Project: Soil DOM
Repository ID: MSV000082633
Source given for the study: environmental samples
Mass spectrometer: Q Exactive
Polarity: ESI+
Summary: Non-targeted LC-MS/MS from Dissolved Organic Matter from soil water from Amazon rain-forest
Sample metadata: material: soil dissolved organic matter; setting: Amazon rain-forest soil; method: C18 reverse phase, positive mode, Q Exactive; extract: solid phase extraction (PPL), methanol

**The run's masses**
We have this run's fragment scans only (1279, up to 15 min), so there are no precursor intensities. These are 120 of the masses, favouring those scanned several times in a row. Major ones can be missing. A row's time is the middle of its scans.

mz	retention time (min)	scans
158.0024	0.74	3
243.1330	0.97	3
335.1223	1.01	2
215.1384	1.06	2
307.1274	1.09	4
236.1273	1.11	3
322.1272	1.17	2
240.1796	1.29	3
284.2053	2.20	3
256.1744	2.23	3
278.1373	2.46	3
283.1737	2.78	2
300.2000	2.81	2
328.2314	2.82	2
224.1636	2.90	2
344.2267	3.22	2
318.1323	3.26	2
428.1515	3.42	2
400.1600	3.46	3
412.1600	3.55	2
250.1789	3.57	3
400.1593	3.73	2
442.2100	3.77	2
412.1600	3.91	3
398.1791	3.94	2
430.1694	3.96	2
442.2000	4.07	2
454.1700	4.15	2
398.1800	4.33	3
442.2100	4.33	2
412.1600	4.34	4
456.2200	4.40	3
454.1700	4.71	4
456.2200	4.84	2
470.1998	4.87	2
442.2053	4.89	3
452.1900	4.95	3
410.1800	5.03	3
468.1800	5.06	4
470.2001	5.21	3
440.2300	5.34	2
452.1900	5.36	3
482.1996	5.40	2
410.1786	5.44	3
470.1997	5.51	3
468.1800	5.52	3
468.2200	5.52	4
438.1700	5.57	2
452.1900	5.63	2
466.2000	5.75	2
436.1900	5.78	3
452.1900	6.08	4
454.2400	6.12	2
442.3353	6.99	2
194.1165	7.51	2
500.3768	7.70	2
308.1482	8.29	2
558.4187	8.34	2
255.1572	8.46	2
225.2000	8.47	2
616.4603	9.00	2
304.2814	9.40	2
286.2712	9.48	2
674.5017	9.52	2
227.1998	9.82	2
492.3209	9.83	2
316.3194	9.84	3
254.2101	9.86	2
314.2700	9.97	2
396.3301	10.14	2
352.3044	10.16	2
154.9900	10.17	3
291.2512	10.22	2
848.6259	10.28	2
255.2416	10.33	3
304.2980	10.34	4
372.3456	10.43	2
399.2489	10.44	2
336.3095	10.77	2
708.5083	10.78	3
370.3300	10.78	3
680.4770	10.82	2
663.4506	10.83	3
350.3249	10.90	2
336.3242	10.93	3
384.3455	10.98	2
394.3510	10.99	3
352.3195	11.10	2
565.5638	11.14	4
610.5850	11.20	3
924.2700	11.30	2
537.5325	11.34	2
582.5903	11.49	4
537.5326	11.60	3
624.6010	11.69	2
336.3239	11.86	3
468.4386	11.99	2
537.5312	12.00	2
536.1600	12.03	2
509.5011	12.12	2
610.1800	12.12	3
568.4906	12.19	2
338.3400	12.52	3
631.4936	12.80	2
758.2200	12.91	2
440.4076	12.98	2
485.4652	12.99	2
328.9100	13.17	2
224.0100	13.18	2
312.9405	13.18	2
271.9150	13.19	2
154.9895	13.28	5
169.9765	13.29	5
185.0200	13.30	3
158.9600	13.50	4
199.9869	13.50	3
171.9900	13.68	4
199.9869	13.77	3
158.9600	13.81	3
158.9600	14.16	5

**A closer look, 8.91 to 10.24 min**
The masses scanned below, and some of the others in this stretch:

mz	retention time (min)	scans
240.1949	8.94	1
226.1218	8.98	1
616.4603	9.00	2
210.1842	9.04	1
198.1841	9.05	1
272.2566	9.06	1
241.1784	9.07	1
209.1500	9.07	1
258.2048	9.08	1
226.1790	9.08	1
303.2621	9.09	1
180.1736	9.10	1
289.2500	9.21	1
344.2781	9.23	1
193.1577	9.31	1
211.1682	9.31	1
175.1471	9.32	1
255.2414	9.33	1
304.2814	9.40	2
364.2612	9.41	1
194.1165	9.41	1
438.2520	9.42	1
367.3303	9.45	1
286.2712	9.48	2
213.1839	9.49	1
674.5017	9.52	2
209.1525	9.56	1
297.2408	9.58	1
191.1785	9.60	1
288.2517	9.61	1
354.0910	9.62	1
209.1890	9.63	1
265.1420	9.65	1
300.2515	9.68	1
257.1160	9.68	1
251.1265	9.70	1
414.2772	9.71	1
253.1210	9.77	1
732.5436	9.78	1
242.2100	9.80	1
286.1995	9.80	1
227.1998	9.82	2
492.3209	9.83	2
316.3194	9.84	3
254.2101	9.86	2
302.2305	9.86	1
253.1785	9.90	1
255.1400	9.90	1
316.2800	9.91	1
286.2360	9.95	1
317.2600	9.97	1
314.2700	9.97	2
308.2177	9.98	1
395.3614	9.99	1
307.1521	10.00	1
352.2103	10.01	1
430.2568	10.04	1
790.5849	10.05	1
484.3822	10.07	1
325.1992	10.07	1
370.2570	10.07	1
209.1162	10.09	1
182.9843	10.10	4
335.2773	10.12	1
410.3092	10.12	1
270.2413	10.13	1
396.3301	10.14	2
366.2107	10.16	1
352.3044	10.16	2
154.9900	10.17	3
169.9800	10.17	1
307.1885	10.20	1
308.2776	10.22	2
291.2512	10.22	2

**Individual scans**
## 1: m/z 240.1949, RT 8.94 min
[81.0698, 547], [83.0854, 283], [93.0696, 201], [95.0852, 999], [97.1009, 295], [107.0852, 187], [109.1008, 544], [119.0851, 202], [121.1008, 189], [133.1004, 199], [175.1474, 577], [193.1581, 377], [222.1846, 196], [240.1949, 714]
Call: Peaks explained: 175.1474 C13H19+, 95.0852 C7H11+, 81.0698 C6H9+. Composition C14H26NO2+; not identified further. (p = 1.00)

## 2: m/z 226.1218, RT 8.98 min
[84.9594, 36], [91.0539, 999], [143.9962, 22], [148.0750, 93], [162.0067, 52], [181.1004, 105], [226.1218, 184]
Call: Assigned ions: 181.1004 C14H13+, 148.0750 C9H10NO+, 91.0539 C7H7+. Composition C15H16NO+; not identified further. (p = 1.00)

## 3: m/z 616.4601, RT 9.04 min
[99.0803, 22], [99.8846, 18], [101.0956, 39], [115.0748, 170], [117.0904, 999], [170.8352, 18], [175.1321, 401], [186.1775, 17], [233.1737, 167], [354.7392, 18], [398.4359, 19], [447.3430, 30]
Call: Fragments: 175.1321 C9H19O3+, 117.0904 C6H13O2+. PPG (10), CC(O)COC(C)COC(C)COC(C)COC(C)COC(C)COC(C)COC(C)COC(C)COC(C)CO or a close isomer (C30H62O11, [M+NH4]+). (p = 0.94). Class: Organooxygen compounds.
Chance of each structure for C30H62O11 [M+NH4]+: 0.48 PPG (10), CC(O)COC(C)COC(C)COC(C)COC(C)COC(C)COC(C)COC(C)COC(C)COC(C)CO; 0.10 CC(O)COC(C)COC(C)COC(C)COC(C)COCC(C)OCC(C)OCC(C)OCC(C)OCC(C)O; 0.42 other

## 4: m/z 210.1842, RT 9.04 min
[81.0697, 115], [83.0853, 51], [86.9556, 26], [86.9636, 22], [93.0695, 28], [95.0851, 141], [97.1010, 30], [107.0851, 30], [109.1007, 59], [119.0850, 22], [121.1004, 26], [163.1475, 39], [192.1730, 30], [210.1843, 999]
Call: Assigned ions: 95.0851 C7H11+, 81.0697 C6H9+. Composition C13H24NO+; not identified further. (p = 1.00)

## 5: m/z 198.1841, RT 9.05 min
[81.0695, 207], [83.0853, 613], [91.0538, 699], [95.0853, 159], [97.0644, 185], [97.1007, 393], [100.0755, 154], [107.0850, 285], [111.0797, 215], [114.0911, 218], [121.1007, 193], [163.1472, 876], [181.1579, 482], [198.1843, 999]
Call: Fragments: 181.1579 C12H21O+, 163.1472 C12H19+, 97.1007 C7H13+, 83.0853 C6H11+. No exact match. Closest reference: 3-hydroxylauric acid, CCCCCCCCCC(O)CC(=O)O ([M+H-H2O]+ 199.1693), shifted by -0.9840 (+HN -O). (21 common, 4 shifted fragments) That gives C12H24NO+. Likely change: O replaced by NH (such as acid to amide). The scaffold is a hypothesis.

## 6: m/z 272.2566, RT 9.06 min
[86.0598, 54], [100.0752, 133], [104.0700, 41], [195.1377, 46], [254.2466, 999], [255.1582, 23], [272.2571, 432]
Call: Assigned product ions: 254.2466 C16H32NO+, 100.0752 C5H10NO+. Likely formula C16H33NO2 ([M+H]+, ion C16H34NO2+). (p = 0.80).
Chance of each structure for C16H33NO2 [M+H]+: 0.11 CCCCCCCCCCCCN1CCOC(O)C1 (in silico); 0.89 other

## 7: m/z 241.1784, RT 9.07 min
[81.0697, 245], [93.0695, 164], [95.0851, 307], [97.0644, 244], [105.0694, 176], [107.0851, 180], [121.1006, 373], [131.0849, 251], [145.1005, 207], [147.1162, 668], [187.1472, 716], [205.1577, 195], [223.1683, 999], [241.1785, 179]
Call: Losses from the precursor: H2O to 223.1683, 2 H2O to 205.1577, 3 H2O to 187.1472. A weak lead: FA 14:2;O, C14H24O3, [M+H]+. (p = 0.51)

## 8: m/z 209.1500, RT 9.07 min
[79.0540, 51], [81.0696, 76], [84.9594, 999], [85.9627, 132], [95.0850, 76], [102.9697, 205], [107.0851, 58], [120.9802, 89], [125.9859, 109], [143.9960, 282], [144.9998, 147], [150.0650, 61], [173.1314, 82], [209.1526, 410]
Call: Assigned ions: 173.1314 C13H17+, 107.0851 C8H11+, 95.0850 C7H11+, 81.0696 C6H9+. Best ion formula, uncertain: C13H21O2+. Much of the strong signal is not assigned to this ion.

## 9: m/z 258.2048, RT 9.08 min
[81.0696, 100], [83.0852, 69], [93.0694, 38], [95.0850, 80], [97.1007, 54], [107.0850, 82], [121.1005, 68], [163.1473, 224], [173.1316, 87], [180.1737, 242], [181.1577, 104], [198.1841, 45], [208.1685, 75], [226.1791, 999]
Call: Elutes with scan 7, and the two masses fit one molecule, C14H24O3, as [M+H]+ there and [M+NH4]+ here. The ion is then C14H28NO3+.

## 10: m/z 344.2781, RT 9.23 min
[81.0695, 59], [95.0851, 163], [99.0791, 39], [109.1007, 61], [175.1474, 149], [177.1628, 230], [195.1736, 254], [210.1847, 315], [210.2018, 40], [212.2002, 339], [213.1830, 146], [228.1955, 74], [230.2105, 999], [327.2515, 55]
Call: Assigned ions: 230.2105 C13H28NO2+, 212.2002 C13H26NO+, 210.1847 C13H24NO+, 195.1736 C13H23O+, 177.1628 C13H21+, 95.0851 C7H11+. Composition C19H38NO4+; not identified further. (p = 0.96)

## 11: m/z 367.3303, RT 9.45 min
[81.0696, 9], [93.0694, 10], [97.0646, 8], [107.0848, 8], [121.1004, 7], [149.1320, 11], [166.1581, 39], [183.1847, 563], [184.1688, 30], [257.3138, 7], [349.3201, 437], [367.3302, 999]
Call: Losses from the precursor: H2O to 349.3201. Assigned product ions: 349.3201 C22H41N2O+, 183.1847 C11H23N2+, 166.1581 C11H20N+. Likely 1,13-diazacyclotetracosane-2,14-dione, O=C1CCCCCCCCCCNC(=O)CCCCCCCCCCN1 (C22H42N2O2, [M+H]+). (p = 0.77). Class: Lactams.
Chance of each structure for C22H42N2O2 [M+H]+: 0.77 1,13-diazacyclotetracosane-2,14-dione, O=C1CCCCCCCCCCNC(=O)CCCCCCCCCCN1; 0.23 other

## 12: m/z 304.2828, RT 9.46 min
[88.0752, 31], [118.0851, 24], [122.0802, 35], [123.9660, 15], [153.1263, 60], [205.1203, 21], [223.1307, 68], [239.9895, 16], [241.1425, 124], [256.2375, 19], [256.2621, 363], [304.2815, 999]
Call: Fragment formulas: 256.2621 C16H34NO+, 153.1263 C10H17O+, 122.0802 C4H12NO3+. Composition C17H38NO3+; not identified further. (p = 0.95).
Chance of each structure for C17H37NO3 [M+H]+: 0.39 N,N-bis(2-hydroxyethyl)tridecan-1-amine oxide, CCCCCCCCCCCCC[N+]([O-])(CCO)CCO; 0.61 other

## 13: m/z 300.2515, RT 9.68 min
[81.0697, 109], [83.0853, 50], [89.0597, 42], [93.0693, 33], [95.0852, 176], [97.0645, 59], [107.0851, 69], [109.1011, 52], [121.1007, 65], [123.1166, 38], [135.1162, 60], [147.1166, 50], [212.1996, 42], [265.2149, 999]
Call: Assigned ions: 265.2149 C17H29O2+, 95.0852 C7H11+. Composition C17H34NO3+; not identified further. (p = 0.98)

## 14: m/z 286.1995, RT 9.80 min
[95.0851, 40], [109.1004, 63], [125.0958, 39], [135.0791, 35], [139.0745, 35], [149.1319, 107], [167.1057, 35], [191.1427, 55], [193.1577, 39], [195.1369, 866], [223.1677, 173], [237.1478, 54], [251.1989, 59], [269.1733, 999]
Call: Assigned ions: 269.1733 C15H25O4+, 223.1677 C14H23O2+, 195.1369 C12H19O2+. Composition C15H28NO4+; not identified further. (p = 1.00)

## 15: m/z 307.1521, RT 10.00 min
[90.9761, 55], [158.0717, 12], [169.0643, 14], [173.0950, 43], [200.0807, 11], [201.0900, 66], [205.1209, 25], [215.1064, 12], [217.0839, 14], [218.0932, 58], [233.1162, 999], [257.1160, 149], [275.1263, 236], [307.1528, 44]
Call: Assigned ions: 275.1263 C16H19O4+, 257.1160 C16H17O3+, 233.1162 C14H17O3+, 201.0900 C13H13O2+, 173.0950 C12H13O+. Likely formula C17H22O5 ([M+H]+, ion C17H23O5+). (p = 0.88) Class: Benzopyrans.

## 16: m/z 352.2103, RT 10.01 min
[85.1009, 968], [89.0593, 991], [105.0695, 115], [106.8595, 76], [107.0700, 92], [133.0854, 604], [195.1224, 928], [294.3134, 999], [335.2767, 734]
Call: Peaks explained: 195.1224 C8H19O5+, 107.0700 C4H11O3+, 105.0695 C8H9+, 85.1009 C6H13+. Best ion formula, uncertain: C19H30NO5+. (p = 0.75)

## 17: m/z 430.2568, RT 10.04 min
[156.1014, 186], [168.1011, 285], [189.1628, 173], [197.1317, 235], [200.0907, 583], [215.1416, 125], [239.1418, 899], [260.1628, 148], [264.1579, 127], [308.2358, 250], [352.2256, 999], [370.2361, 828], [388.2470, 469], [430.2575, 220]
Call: Assigned ions: 370.2361 C23H32NO3+, 352.2256 C23H30NO2+, 239.1418 C17H19O+. Composition C25H36NO5+; not identified further. (p = 1.00)

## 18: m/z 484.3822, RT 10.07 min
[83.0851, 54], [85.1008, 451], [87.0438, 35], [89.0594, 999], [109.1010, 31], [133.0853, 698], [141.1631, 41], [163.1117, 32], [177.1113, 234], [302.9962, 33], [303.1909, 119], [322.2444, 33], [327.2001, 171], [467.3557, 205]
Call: Fragment formulas: 133.0853 C6H13O3+, 89.0594 C4H9O2+, 85.1008 C6H13+. Likely formula C24H50O8 ([M+NH4]+, ion C24H54NO8+). (p = 0.96). Class: Organooxygen compounds.
Chance of each structure for C24H50O8 [M+NH4]+: 0.49 CCCCCCCCCCOCCOCCOCCOCCOCCOCCOCCO; 0.04 CC(C)CCCCCCCOCCOCCOCCOCCOCCOCCOCCO; 0.47 other

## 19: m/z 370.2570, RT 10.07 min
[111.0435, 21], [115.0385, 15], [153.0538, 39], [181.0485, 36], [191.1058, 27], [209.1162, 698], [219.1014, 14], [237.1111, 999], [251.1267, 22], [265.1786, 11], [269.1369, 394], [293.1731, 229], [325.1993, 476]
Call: Losses from the precursor: C2H7N to 325.1993. Peaks explained: 325.1993 C18H29O5+, 269.1369 C14H21O5+, 209.1162 C12H17O3+. Best ion formula, uncertain: C20H36NO5+. (p = 0.58)

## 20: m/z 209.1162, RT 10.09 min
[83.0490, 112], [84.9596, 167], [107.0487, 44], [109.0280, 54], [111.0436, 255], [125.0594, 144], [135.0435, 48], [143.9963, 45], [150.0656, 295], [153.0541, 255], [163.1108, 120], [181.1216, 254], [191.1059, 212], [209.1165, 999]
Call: Losses from the precursor: H2O to 191.1059, CO to 181.1216, CH2O2 to 163.1108, C4H8 to 153.0541. Fragment formulas: 153.0541 C8H9O3+, 111.0436 C6H7O2+. Composition C12H17O3+; not identified further. (p = 0.99)

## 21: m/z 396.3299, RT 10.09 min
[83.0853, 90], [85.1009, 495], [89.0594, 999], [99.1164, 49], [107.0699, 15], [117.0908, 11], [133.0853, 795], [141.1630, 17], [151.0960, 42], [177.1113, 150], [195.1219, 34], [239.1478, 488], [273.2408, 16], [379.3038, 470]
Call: Losses from the precursor: NH3 to 379.3038. Fragment formulas: 379.3038 C20H43O6+, 239.1478 C10H23O6+, 177.1113 C8H17O4+, 133.0853 C6H13O3+, 89.0594 C4H9O2+, 85.1009 C6H13+. Tentatively 2-[2-[2-[2-(2-decoxyethoxy)ethoxy]ethoxy]ethoxy]ethanol, CCCCCCCCCCOCCOCCOCCOCCOCCO or a related isomer (C20H42O6, [M+NH4]+). (p = 0.51) Class: Organooxygen compounds.

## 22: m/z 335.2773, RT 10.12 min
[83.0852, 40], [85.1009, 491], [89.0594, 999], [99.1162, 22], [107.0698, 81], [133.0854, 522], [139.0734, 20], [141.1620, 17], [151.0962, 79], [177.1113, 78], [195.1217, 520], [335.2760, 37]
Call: Fragment formulas: 195.1217 C8H19O5+, 107.0698 C4H11O3+, 85.1009 C6H13+. Composition C18H39O5+; not identified further. (p = 1.00) Class: Organooxygen compounds.

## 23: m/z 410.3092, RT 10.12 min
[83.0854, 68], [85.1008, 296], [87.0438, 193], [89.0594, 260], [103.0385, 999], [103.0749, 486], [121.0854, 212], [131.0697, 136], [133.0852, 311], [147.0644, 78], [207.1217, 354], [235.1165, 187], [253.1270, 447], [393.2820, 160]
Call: Losses from the precursor: NH3 to 393.2820. Fragments: 253.1270 C10H21O7+, 207.1217 C9H19O5+, 103.0749 C5H11O2+, 103.0385 C4H7O3+. Tentatively 2-[2-[2-[2-(2-decoxyethoxy)ethoxy]ethoxy]ethoxy]acetic acid, CCCCCCCCCCOCCOCCOCCOCCOCC(=O)O or a related isomer (C20H40O7, [M+NH4]+). (p = 0.62) Class: Carboxylic acids and derivatives.

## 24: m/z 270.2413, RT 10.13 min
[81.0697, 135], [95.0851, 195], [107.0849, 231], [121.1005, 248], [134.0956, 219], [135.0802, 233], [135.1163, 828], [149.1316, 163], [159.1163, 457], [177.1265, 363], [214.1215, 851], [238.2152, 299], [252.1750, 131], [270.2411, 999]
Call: Losses from the precursor: CH4O to 238.2152. Likely formula C16H31NO2 ([M+H]+, ion C16H32NO2+). This scan alone may not settle the call. (p = 0.78)

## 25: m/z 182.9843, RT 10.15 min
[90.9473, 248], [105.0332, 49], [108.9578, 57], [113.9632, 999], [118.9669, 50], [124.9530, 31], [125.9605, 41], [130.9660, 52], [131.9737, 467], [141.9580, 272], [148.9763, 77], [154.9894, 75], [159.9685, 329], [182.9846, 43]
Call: Probably not a sample metabolite as such: iron adduct ion, FeC5H7N2O2+. (p = 0.91)

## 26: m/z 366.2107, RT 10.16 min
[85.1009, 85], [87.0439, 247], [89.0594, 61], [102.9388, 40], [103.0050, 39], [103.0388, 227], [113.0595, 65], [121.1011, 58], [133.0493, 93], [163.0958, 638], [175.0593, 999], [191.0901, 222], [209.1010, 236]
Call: Assigned ions: 175.0593 C7H11O5+, 163.0958 C7H15O4+. Composition C16H32NO8+; not identified further. (p = 0.93)

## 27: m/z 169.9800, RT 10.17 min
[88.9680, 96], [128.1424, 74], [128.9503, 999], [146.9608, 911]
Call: Likely inorganic or metal-containing ion. (p = 0.80)

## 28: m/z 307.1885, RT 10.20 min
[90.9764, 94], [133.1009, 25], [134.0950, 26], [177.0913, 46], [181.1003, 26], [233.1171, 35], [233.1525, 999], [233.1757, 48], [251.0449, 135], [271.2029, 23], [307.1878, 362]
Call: Best ion formula, uncertain: C18H27O4+. This scan alone may not settle the call. (p = 0.88)

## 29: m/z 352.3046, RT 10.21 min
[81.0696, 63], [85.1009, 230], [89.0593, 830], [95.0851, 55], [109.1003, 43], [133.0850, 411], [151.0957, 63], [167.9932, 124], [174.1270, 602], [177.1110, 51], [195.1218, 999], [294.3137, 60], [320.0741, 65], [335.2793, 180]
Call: Losses from the precursor: NH3 to 335.2793. Small ions: 151.0957 C6H15O4+, 133.0850 C6H13O3+, 89.0593 C4H9O2+, 85.1009 C6H13+, 81.0696 C6H9+. Commonly read as 133.0850 (polyethylene glycol unit), 89.0593 (polyethylene glycol unit), though other structures fit. Formula: undetermined. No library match.

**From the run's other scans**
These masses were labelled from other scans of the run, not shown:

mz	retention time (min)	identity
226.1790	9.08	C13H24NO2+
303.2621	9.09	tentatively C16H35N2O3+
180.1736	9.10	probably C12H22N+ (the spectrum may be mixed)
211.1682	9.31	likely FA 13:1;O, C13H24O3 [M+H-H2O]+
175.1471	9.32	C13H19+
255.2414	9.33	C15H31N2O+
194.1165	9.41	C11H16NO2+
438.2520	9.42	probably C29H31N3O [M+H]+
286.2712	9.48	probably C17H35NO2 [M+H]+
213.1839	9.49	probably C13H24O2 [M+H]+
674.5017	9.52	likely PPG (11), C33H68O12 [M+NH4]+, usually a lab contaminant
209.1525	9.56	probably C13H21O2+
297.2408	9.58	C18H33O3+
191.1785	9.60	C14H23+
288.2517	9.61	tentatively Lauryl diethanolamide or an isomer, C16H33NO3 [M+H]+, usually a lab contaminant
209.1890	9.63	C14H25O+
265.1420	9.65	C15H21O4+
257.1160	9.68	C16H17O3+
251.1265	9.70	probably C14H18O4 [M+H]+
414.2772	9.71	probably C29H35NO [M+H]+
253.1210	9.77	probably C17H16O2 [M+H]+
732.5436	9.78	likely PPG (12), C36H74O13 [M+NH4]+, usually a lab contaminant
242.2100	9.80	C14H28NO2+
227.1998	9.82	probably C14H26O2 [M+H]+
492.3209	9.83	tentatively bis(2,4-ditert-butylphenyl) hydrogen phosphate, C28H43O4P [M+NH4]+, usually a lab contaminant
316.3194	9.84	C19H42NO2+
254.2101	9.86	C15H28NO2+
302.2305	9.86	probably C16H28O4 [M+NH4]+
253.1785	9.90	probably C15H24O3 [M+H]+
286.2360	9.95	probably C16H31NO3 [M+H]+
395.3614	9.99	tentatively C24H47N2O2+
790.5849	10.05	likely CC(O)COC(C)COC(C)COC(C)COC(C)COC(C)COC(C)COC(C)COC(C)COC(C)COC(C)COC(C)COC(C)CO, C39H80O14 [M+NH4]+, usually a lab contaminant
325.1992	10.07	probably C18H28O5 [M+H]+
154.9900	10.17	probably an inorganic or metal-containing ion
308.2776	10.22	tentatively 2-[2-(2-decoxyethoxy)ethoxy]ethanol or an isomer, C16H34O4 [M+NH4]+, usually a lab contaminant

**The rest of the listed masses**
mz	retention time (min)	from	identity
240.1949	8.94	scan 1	C14H26NO2+
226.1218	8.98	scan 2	C15H16NO+
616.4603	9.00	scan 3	PPG (10) or an isomer, C30H62O11 [M+NH4]+, usually a lab contaminant
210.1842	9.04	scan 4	C13H24NO+
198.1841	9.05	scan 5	C12H24NO+
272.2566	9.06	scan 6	probably C16H33NO2 [M+H]+
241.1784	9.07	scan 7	tentatively FA 14:2;O, C14H24O3 [M+H]+
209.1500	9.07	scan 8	tentatively C13H21O2+ (the spectrum may be mixed)
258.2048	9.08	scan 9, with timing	probably [M+NH4]+ of the molecule that gives 241.1784 (tentatively FA 14:2;O)
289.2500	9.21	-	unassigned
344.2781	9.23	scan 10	C19H38NO4+
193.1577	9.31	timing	probably [M+H-2H2O]+ of the molecule that gives 211.1682 (likely FA 13:1;O)
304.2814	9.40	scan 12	C17H38NO3+
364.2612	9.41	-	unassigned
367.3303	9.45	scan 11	likely 1,13-diazacyclotetracosane-2,14-dione, C22H42N2O2 [M+H]+, usually a lab contaminant
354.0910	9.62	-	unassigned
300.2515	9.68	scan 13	C17H34NO3+
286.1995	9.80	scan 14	C15H28NO4+
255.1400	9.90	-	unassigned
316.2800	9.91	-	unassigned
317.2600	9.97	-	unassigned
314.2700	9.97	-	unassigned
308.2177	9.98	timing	probably [M+Na]+ of the molecule that gives 286.2360 (C16H31NO3)
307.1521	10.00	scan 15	probably C17H22O5 [M+H]+
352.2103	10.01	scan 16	tentatively C19H30NO5+
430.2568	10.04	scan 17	C25H36NO5+
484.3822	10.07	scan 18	probably C24H50O8 [M+NH4]+
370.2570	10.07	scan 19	tentatively C20H36NO5+
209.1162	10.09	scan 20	C12H17O3+
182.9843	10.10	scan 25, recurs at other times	probably an iron adduct ion (perhaps background, or a peak's tail)
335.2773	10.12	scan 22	C18H39O5+
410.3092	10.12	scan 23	tentatively 2-[2-[2-[2-(2-decoxyethoxy)ethoxy]ethoxy]ethoxy]acetic acid or an isomer, C20H40O7 [M+NH4]+, usually a lab contaminant
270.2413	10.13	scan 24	probably C16H31NO2 [M+H]+
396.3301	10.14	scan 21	tentatively 2-[2-[2-[2-(2-decoxyethoxy)ethoxy]ethoxy]ethoxy]ethanol or an isomer, C20H42O6 [M+NH4]+, usually a lab contaminant
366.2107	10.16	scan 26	C16H32NO8+
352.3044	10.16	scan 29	unassigned
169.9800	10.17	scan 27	probably an inorganic or metal-containing ion
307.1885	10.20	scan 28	tentatively C18H27O4+
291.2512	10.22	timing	probably [M+H]+ of the molecule that gives 308.2776 (tentatively 2-[2-(2-decoxyethoxy)ethoxy]ethanol or an isomer), usually a lab contaminant

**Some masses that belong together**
- At 9.07 min, 2 masses probably come from one molecule, tentatively FA 14:2;O (C14H24O3): 241.1784 [M+H]+ and 258.2048 [M+NH4]+.
- At 9.31 min, 2 masses probably come from one molecule, likely FA 13:1;O (C13H24O3): 211.1682 [M+H-H2O]+ and 193.1577 [M+H-2H2O]+.
- At 9.95 min, 2 masses probably come from one molecule, C16H31NO3: 286.2360 [M+H]+ and 308.2177 [M+Na]+.
- At 10.22 min, 2 masses probably come from one molecule, tentatively 2-[2-(2-decoxyethoxy)ethoxy]ethanol or an isomer (C16H34O4), usually a lab contaminant: 308.2776 [M+NH4]+ and 291.2512 [M+H]+.